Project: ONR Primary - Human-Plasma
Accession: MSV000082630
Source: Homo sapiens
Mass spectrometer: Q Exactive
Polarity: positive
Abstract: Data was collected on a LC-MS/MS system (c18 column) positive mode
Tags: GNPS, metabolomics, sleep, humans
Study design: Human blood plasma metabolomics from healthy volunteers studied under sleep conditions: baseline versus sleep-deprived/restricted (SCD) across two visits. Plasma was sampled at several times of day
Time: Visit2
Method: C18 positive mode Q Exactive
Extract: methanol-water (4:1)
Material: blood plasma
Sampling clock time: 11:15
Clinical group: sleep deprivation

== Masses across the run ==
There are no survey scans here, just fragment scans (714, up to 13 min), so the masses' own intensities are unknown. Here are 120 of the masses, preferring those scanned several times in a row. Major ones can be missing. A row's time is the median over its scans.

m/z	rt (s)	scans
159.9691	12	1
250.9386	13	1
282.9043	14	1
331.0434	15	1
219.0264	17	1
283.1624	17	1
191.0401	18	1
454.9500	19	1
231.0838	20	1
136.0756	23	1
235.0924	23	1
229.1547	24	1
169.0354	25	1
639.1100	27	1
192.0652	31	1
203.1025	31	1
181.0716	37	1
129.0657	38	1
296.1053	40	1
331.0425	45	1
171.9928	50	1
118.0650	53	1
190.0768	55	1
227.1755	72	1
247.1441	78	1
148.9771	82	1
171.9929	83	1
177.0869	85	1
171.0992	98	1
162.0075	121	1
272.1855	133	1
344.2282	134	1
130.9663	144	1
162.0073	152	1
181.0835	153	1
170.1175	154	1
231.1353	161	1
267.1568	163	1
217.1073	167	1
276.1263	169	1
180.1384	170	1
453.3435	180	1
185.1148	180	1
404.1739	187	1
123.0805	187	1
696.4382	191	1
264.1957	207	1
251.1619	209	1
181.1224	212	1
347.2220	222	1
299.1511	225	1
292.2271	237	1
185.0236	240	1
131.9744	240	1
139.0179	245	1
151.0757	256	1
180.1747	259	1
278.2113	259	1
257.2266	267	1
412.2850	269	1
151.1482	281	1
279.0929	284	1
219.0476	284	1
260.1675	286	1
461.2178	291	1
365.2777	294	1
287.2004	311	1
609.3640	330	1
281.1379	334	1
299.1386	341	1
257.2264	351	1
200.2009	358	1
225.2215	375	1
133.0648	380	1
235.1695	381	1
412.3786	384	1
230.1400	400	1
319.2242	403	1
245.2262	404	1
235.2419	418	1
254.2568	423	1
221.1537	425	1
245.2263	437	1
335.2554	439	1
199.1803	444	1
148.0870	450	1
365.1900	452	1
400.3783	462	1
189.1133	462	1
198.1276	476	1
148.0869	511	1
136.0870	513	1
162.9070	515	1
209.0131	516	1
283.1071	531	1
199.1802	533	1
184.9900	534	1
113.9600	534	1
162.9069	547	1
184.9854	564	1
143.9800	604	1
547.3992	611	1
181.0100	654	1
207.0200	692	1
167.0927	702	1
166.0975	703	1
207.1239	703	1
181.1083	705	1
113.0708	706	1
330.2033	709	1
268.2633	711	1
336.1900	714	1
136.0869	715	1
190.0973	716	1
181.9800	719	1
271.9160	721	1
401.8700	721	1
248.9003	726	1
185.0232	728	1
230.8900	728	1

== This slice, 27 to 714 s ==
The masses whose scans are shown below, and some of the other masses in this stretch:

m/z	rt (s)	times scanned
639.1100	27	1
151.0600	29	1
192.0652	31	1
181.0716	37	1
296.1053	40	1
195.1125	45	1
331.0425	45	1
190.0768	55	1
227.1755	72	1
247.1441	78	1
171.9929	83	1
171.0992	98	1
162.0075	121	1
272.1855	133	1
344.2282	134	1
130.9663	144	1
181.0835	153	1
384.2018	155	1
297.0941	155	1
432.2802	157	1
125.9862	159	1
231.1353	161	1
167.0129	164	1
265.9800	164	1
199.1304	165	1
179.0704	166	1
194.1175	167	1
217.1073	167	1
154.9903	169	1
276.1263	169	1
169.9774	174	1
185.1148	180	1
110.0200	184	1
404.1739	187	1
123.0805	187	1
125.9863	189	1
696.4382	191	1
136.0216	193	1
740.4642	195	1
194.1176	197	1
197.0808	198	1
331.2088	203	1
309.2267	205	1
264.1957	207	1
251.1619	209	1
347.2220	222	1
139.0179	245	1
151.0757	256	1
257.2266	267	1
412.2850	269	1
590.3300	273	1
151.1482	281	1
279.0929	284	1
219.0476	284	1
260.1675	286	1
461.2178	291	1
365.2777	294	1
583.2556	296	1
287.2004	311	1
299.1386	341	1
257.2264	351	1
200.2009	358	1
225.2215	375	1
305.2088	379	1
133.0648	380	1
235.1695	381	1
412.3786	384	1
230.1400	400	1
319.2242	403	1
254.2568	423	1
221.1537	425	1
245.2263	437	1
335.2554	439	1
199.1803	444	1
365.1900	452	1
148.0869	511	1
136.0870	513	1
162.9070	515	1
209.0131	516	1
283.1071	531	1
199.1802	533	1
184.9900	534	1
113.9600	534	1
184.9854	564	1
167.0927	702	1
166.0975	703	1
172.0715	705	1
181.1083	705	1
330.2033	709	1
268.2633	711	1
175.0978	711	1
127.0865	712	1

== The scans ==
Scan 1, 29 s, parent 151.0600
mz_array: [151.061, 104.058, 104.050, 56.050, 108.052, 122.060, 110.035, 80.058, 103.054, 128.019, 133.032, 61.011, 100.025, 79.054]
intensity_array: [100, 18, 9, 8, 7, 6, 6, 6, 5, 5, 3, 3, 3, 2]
Tentative composition C5H11O5+.

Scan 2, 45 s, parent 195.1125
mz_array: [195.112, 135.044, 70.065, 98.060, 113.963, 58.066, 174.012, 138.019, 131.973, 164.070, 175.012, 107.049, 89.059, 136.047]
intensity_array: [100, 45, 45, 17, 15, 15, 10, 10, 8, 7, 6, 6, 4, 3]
Tentatively O=C1C2CCCN2C(=O)C2CCCN12 or a related isomer (C10H14N2O2, [M+H]+). Confidence 0.61. Likely class: Carboxylic acids and derivatives.
Annotated peaks: 58.066 = C3H8N+ | 70.065 = C4H8N+ | 98.060 = C5H8NO+ loss of C5H7NO | 107.049 = C7H7O+ loss of C3H8N2O | 135.044 = C8H7O2+ loss of C2H8N2 | 164.070 = C9H10NO2+ loss of CH5N | 195.112 = C10H15N2O2+ (precursor)

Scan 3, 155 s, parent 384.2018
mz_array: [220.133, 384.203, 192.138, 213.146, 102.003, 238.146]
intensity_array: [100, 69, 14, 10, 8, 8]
Tentative composition C19H30NO7+. Confidence 0.73.
Annotated peaks: 192.138 = C12H18NO+ | 220.133 = C13H18NO2+ | 384.203 = C19H30NO7+ (precursor)

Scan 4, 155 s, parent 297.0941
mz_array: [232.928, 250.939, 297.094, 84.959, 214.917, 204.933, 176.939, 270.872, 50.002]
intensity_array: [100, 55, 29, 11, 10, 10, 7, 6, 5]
Reads as inorganic or metal-containing ion. Confidence 0.80.

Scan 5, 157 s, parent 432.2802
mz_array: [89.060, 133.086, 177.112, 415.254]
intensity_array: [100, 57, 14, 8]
Likely Nonaethylene glycol, OCCOCCOCCOCCOCCOCCOCCOCCOCCO (C18H38O10, [M+NH4]+). Confidence 0.88. Likely class: Organooxygen compounds.
Annotated peaks: 89.060 = C4H9O2+ (*CCOCCO) | 133.086 = C6H13O3+ (*CCOCCOCCO) | 177.112 = C8H17O4+ (*CCOCCOCCOCCO) | 415.254 = C18H39O10+ loss of NH3
Candidates for C18H38O10 [M+NH4]+, with the chance of each: Nonaethylene glycol, OCCOCCOCCOCCOCCOCCOCCOCCOCCO, p=0.88 | something else, p=0.12

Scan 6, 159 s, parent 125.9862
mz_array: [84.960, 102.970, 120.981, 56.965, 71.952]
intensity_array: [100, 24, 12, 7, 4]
Probably not a sample metabolite as such: calcium adduct ion, CaC3H4NO2+. Confidence 0.65.

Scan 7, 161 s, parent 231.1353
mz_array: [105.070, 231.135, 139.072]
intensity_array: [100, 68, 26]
Tentatively 2-N-[(2-methylphenyl)methyl]-1,3,5-triazine-2,4,6-triamine, Cc1ccccc1CNc1nc(N)nc(N)n1 (C11H14N6, [M+H]+). Confidence 0.51.
Candidates for C11H14N6 [M+H]+, with the chance of each: 2-N-[(2-methylphenyl)methyl]-1,3,5-triazine-2,4,6-triamine, Cc1ccccc1CNc1nc(N)nc(N)n1, p=0.51 | 2-N-[(4-methylphenyl)methyl]-1,3,5-triazine-2,4,6-triamine, Cc1ccc(CNc2nc(N)nc(N)n2)cc1, p=0.04 | something else, p=0.45

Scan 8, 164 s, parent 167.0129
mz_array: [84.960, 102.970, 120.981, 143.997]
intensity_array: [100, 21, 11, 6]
Reads as inorganic or metal-containing ion. Confidence 0.80.

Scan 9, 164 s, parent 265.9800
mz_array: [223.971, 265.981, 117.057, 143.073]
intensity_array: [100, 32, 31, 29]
Likely formula C11H8BrNO2 ([M+H]+, ion C11H9BrNO2+). Confidence 0.73.
Annotated peaks: 117.057 = C8H7N+• | 143.073 = C10H9N+• | 223.971 = C9H7BrNO+ loss of C2H2O | 265.981 = C11H9BrNO2+ (precursor)

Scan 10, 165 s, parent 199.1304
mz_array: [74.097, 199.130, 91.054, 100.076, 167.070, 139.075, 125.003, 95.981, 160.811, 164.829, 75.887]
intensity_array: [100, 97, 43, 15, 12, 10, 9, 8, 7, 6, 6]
Tentative composition C14H16N+. What was isolated is the M+1 isotope of that ion.

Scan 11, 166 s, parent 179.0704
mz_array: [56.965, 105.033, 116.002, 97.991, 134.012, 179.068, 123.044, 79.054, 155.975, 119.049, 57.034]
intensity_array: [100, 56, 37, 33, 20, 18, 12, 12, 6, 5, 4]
Tentative composition C10H11O3+. This spectrum alone may not be enough to confirm it. Some main peaks are unassigned, so the spectrum may be mixed.

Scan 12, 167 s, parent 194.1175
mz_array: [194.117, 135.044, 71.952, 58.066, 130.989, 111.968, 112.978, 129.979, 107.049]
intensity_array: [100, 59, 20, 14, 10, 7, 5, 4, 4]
Likely formula C11H16NO2 ([M]+, ion C11H16NO2+). Confidence 0.81.
Annotated peaks: 58.066 = C3H8N+ | 107.049 = C7H7O+ loss of C4H9NO | 135.044 = C8H7O2+ loss of C3H9N | 194.117 = C11H16NO2+ (precursor)
Candidates for C11H16NO2 [M]+, with the chance of each: (4-carboxyphenyl)methyl-trimethylazanium, C[N+](C)(C)Cc1ccc(C(=O)O)cc1, p=0.48 | (3-carboxyphenyl)methyl-trimethylazanium, C[N+](C)(C)Cc1cccc(C(=O)O)c1, p=0.03 | something else, p=0.49

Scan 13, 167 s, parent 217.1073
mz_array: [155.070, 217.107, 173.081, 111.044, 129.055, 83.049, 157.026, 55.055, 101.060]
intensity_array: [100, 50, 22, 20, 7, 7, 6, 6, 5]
Likely formula C10H16O5 ([M+H]+, ion C10H17O5+). Confidence 0.81.
Annotated peaks: 55.055 = C4H7+ | 83.049 = C5H7O+ | 101.060 = C5H9O2+ | 111.044 = C6H7O2+ | 129.055 = C6H9O3+ loss of C4H8O2 | 155.070 = C8H11O3+ loss of C2H6O2 | 173.081 = C8H13O4+ loss of C2H4O | 217.107 = C10H17O5+ (precursor)

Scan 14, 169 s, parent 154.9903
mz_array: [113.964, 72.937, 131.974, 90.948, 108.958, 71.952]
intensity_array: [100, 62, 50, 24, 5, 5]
Reads as inorganic or metal-containing ion. Confidence 0.80.

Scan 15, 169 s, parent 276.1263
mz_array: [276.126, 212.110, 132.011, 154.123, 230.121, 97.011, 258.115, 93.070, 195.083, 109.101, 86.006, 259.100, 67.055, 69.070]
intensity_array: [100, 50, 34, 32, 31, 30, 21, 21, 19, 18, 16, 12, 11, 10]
Tentatively 2-(7-carboxyheptyl)-1,3-thiazolidine-4-carboxylic acid, O=C(O)CCCCCCCC1NC(C(=O)O)CS1 (C12H21NO4S, [M+H]+). Confidence 0.68. Likely class: Carboxylic acids and derivatives.
Annotated peaks: 67.055 = C5H7+ | 69.070 = C5H9+ | 86.006 = C3H4NS+ | 93.070 = C7H9+ | 97.011 = C5H5S+ | 109.101 = C8H13+ | 132.011 = C4H6NO2S+ | 154.123 = C9H16NO+ | 212.110 = C11H18NOS+ loss of CH2O2 + H2O | 230.121 = C11H20NO2S+ loss of CH2O2 | 259.100 = C12H19O4S+ loss of NH3 | 276.126 = C12H22NO4S+ (precursor)
Candidates for C12H21NO4S [M+H]+, with the chance of each: 2-(7-carboxyheptyl)-1,3-thiazolidine-4-carboxylic acid, O=C(O)CCCCCCCC1NC(C(=O)O)CS1, p=0.68 | something else, p=0.32

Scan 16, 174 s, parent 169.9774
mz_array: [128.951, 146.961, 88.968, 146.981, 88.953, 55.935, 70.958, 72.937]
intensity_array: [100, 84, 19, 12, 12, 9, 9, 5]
Reads as inorganic or metal-containing ion. Confidence 0.80.

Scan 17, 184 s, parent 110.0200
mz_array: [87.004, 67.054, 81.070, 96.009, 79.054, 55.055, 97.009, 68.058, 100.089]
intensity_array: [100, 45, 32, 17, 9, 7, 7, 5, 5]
No formula scored well. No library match.

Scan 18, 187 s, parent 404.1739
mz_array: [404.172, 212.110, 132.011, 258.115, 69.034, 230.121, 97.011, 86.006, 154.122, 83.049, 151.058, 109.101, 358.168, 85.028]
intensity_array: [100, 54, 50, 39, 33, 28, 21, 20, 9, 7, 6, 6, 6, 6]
Losses from the precursor: CH2O2 to 358.168, C6H10O4 to 258.115. Tentative formulas, best first: C18H30NO7S+ 0.90. Top candidate: [M+H]+ of C18H29NO7S. If C18H30NO7S+: fragments: 358.168 C17H28NO5S+, 258.115 C12H20NO3S+, 230.121 C11H20NO2S+, 212.110 C11H18NOS+, 154.122 C9H16NO+, 151.058 C9H11S+, 132.011 C4H6NO2S+, 109.101 C8H13+, 97.011 C5H5S+, 86.006 C3H4NS+, 85.028 C4H5O2+, 83.049 C5H7O+, 69.034 C4H5O+. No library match.

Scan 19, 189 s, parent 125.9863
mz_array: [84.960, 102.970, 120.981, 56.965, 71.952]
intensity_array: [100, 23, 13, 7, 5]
Probably not a sample metabolite as such: calcium adduct ion, CaC3H4NO2+. Confidence 0.65.

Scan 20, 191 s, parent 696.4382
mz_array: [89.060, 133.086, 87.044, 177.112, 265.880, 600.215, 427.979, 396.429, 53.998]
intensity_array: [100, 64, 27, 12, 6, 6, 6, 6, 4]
Likely HO-PEG15-OH, OCCOCCOCCOCCOCCOCCOCCOCCOCCOCCOCCOCCOCCOCCOCCO (C30H62O16, [M+NH4]+). Confidence 0.88.
Annotated peaks: 87.044 = C4H7O2+ | 89.060 = C4H9O2+ (*CCOCCO) | 133.086 = C6H13O3+ (*CCOCCOCCO) | 177.112 = C8H17O4+ (*CCOCCOCCOCCO)
Candidates for C30H62O16 [M+NH4]+, with the chance of each: HO-PEG15-OH, OCCOCCOCCOCCOCCOCCOCCOCCOCCOCCOCCOCCOCCOCCOCCO, p=0.88 | something else, p=0.12

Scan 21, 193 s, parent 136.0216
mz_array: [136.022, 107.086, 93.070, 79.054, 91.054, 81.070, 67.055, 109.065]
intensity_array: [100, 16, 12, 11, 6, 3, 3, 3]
No formula scored well. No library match.

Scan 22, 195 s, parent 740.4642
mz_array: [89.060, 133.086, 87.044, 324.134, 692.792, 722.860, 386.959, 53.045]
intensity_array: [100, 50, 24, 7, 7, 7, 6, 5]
Likely HO-PEG16-OH, OCCOCCOCCOCCOCCOCCOCCOCCOCCOCCOCCOCCOCCOCCOCCOCCO (C32H66O17, [M+NH4]+). Confidence 0.82. Likely class: Organooxygen compounds.
Annotated peaks: 87.044 = C4H7O2+ | 89.060 = C4H9O2+ (*CCOCCO) | 133.086 = C6H13O3+ (*CCOCCOCCO)
Candidates for C32H66O17 [M+NH4]+, with the chance of each: HO-PEG16-OH, OCCOCCOCCOCCOCCOCCOCCOCCOCCOCCOCCOCCOCCOCCOCCOCCO, p=0.82 | something else, p=0.18

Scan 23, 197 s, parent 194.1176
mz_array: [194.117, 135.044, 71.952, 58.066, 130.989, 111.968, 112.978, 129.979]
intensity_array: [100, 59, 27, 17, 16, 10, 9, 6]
Likely formula C11H16NO2 ([M]+, ion C11H16NO2+). Confidence 0.81.
Annotated peaks: 58.066 = C3H8N+ | 135.044 = C8H7O2+ loss of C3H9N | 194.117 = C11H16NO2+ (precursor)
Candidates for C11H16NO2 [M]+, with the chance of each: (4-carboxyphenyl)methyl-trimethylazanium, C[N+](C)(C)Cc1ccc(C(=O)O)cc1, p=0.48 | (3-carboxyphenyl)methyl-trimethylazanium, C[N+](C)(C)Cc1cccc(C(=O)O)c1, p=0.03 | something else, p=0.49

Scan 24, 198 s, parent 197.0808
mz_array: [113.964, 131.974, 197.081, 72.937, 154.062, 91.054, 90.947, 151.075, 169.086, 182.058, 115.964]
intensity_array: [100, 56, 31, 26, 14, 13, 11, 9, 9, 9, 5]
Likely formula C10H12O4 ([M+H]+, ion C10H13O4+). Some main peaks are unassigned, so the spectrum may be mixed.

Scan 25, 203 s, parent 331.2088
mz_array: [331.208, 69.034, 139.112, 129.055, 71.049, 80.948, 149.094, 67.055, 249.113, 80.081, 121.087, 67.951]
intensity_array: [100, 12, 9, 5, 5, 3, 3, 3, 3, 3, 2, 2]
Tentatively PPG (5), CC(O)COC(C)COC(C)COC(C)COC(C)CO (C15H32O6, [M+Na]+). This ion alone may not settle the call. Confidence 0.69.
Annotated peaks: 67.055 = C5H7+ | 69.034 = C4H5O+ | 71.049 = C4H7O+ | 121.087 = C5H13O3+ | 129.055 = C6H9O3+ | 139.112 = C9H15O+ | 331.208 = C15H32NaO6+ (precursor)

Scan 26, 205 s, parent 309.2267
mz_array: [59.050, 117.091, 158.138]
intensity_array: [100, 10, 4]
Elutes with scan 25, and together they fit one molecule, C15H32O6, as [M+Na]+ there and [M+H]+ here. Tentatively PPG (5), CC(O)COC(C)COC(C)COC(C)COC(C)CO (C15H32O6, [M+H]+). Confidence 0.65. Likely class: Organooxygen compounds.
Annotated peaks: 59.050 = C3H7O+ | 117.091 = C6H13O2+
Candidates for C15H32O6 [M+H]+, with the chance of each: PPG (5), CC(O)COC(C)COC(C)COC(C)COC(C)CO, p=0.65 | CC(O)COC(C)COCC(C)OCC(C)OCC(C)O, p=0.15 | CC(O)COCC(C)OC(C)COCC(C)OC(C)CO, p=0.06 | something else, p=0.14

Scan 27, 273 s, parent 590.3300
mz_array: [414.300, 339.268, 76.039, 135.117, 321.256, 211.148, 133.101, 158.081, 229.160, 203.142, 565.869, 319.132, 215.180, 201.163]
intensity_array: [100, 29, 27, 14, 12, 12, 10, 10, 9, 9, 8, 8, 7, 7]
Small ions: 158.081 C7H12NO3+, 135.117 C10H15+, 133.101 C10H13+, 76.039 C2H6NO2+. No formula scored well. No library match.

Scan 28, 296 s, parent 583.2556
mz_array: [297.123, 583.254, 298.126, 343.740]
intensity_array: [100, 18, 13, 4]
Likely formula C33H34N4O6 ([M+H]+, ion C33H35N4O6+). Confidence 0.83.
Annotated peaks: 297.123 = C17H17N2O3+ | 583.254 = C33H35N4O6+ (precursor)

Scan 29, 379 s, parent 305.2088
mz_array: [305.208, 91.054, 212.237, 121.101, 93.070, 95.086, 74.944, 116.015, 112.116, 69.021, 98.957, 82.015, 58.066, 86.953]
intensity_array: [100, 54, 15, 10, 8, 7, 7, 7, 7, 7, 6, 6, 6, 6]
Small ions: 121.101 C9H13+, 95.086 C7H11+, 93.070 C7H9+, 91.054 C7H7+. Commonly read as 91.054 (benzyl or tropylium), though other structures fit. No formula scored well. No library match.

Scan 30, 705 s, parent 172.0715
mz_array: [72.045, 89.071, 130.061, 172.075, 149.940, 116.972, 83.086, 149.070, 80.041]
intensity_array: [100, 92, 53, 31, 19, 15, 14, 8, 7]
Tentative composition C6H10N3O3+. Confidence 0.80.
Annotated peaks: 72.045 = C3H6NO+ | 89.071 = C3H9N2O+ loss of C3HNO2 | 130.061 = C4H8N3O2+ loss of C2H2O

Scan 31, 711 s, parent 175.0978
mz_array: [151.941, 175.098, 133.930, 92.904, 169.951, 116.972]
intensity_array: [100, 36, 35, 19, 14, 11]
Tentative composition C9H11N4+. This scan alone may not settle the call. Some main peaks are unassigned, so the spectrum may be mixed.

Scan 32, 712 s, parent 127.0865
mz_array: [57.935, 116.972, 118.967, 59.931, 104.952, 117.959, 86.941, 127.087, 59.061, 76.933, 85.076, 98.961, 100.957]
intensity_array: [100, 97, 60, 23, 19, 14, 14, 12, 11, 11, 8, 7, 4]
Likely formula C6H10N2O ([M+H]+, ion C6H11N2O+). Some main peaks are unassigned, so the spectrum may be mixed.

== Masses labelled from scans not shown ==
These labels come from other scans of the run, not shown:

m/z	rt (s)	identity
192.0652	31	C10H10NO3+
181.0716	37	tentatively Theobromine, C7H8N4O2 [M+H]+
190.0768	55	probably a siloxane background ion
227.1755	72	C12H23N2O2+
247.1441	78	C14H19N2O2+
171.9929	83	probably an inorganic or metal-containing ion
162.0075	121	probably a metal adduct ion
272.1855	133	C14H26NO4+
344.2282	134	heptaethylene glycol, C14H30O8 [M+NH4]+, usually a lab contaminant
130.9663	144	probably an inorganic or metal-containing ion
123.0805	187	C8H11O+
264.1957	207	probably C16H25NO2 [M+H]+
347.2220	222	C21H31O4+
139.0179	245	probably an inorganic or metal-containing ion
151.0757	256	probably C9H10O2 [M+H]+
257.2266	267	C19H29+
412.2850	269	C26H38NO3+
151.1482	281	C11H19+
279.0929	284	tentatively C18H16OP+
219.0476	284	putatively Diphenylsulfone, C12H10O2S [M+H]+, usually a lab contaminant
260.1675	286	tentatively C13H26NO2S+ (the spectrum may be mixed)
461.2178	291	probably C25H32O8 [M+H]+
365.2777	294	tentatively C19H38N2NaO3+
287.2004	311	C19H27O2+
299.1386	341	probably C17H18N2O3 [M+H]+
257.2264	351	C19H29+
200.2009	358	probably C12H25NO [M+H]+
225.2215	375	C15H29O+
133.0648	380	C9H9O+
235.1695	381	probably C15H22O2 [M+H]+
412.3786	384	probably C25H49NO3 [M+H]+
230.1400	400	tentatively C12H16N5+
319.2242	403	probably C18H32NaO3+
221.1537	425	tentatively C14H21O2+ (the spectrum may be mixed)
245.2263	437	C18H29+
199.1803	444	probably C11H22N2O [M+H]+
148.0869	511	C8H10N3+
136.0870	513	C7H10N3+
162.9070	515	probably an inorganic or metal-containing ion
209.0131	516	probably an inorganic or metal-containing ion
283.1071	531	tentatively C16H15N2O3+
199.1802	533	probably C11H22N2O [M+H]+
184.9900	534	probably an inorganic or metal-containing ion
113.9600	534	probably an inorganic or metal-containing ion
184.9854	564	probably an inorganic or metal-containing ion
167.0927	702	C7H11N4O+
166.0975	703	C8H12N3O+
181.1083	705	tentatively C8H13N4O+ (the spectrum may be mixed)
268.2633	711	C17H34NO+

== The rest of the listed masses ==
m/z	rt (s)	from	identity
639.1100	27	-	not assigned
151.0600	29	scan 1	tentatively C5H11O5+
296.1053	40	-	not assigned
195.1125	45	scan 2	tentatively O=C1C2CCCN2C(=O)C2CCCN12 or an isomer, C10H14N2O2 [M+H]+
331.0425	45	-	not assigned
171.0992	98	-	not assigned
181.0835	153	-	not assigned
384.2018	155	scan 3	tentatively C19H30NO7+
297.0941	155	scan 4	probably an inorganic or metal-containing ion
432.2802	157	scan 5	likely Nonaethylene glycol, C18H38O10 [M+NH4]+, usually a lab contaminant
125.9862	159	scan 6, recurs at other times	probably a calcium adduct ion (perhaps background, or a peak's tail)
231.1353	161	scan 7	tentatively 2-N-[(2-methylphenyl)methyl]-1,3,5-triazine-2,4,6-triamine, C11H14N6 [M+H]+
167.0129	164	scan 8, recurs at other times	probably an inorganic or metal-containing ion (perhaps background, or a peak's tail)
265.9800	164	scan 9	probably C11H8BrNO2 [M+H]+
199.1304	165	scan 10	perhaps an isotope peak of C14H16N+
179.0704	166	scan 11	tentatively C10H11O3+ (the spectrum may be mixed)
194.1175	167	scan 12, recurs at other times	probably C11H16NO2 [M]+ (perhaps background, or a peak's tail)
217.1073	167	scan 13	probably C10H16O5 [M+H]+
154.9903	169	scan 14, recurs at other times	probably an inorganic or metal-containing ion (perhaps background, or a peak's tail)
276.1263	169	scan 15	tentatively 2-(7-carboxyheptyl)-1,3-thiazolidine-4-carboxylic acid, C12H21NO4S [M+H]+
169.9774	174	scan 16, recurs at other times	probably an inorganic or metal-containing ion (perhaps background, or a peak's tail)
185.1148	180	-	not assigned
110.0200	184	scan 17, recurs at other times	not assigned (perhaps background, or a peak's tail)
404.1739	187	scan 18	not assigned
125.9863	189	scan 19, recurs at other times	probably a calcium adduct ion (perhaps background, or a peak's tail)
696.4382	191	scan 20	likely HO-PEG15-OH, C30H62O16 [M+NH4]+, usually a lab contaminant
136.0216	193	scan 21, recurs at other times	not assigned (perhaps background, or a peak's tail)
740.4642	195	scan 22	likely HO-PEG16-OH, C32H66O17 [M+NH4]+, usually a lab contaminant
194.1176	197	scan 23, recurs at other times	probably C11H16NO2 [M]+ (perhaps background, or a peak's tail)
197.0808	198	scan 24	probably C10H12O4 [M+H]+ (the spectrum may be mixed)
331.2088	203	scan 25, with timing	probably [M+Na]+ of the molecule that gives 309.2267 (tentatively PPG (5)), usually a lab contaminant
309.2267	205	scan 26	tentatively PPG (5), C15H32O6 [M+H]+, usually a lab contaminant
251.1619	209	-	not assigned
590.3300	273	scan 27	not assigned
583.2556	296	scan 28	probably C33H34N4O6 [M+H]+
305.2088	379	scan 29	not assigned
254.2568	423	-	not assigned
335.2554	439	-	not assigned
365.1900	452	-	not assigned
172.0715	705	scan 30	tentatively C6H10N3O3+
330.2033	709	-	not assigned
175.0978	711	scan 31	tentatively C9H11N4+ (the spectrum may be mixed)
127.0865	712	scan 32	probably C6H10N2O [M+H]+ (the spectrum may be mixed)

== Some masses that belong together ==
- At 205 s, 2 masses probably come from one molecule, tentatively PPG (5) (C15H32O6), usually a lab contaminant: 309.2267 [M+H]+ and 331.2088 [M+Na]+.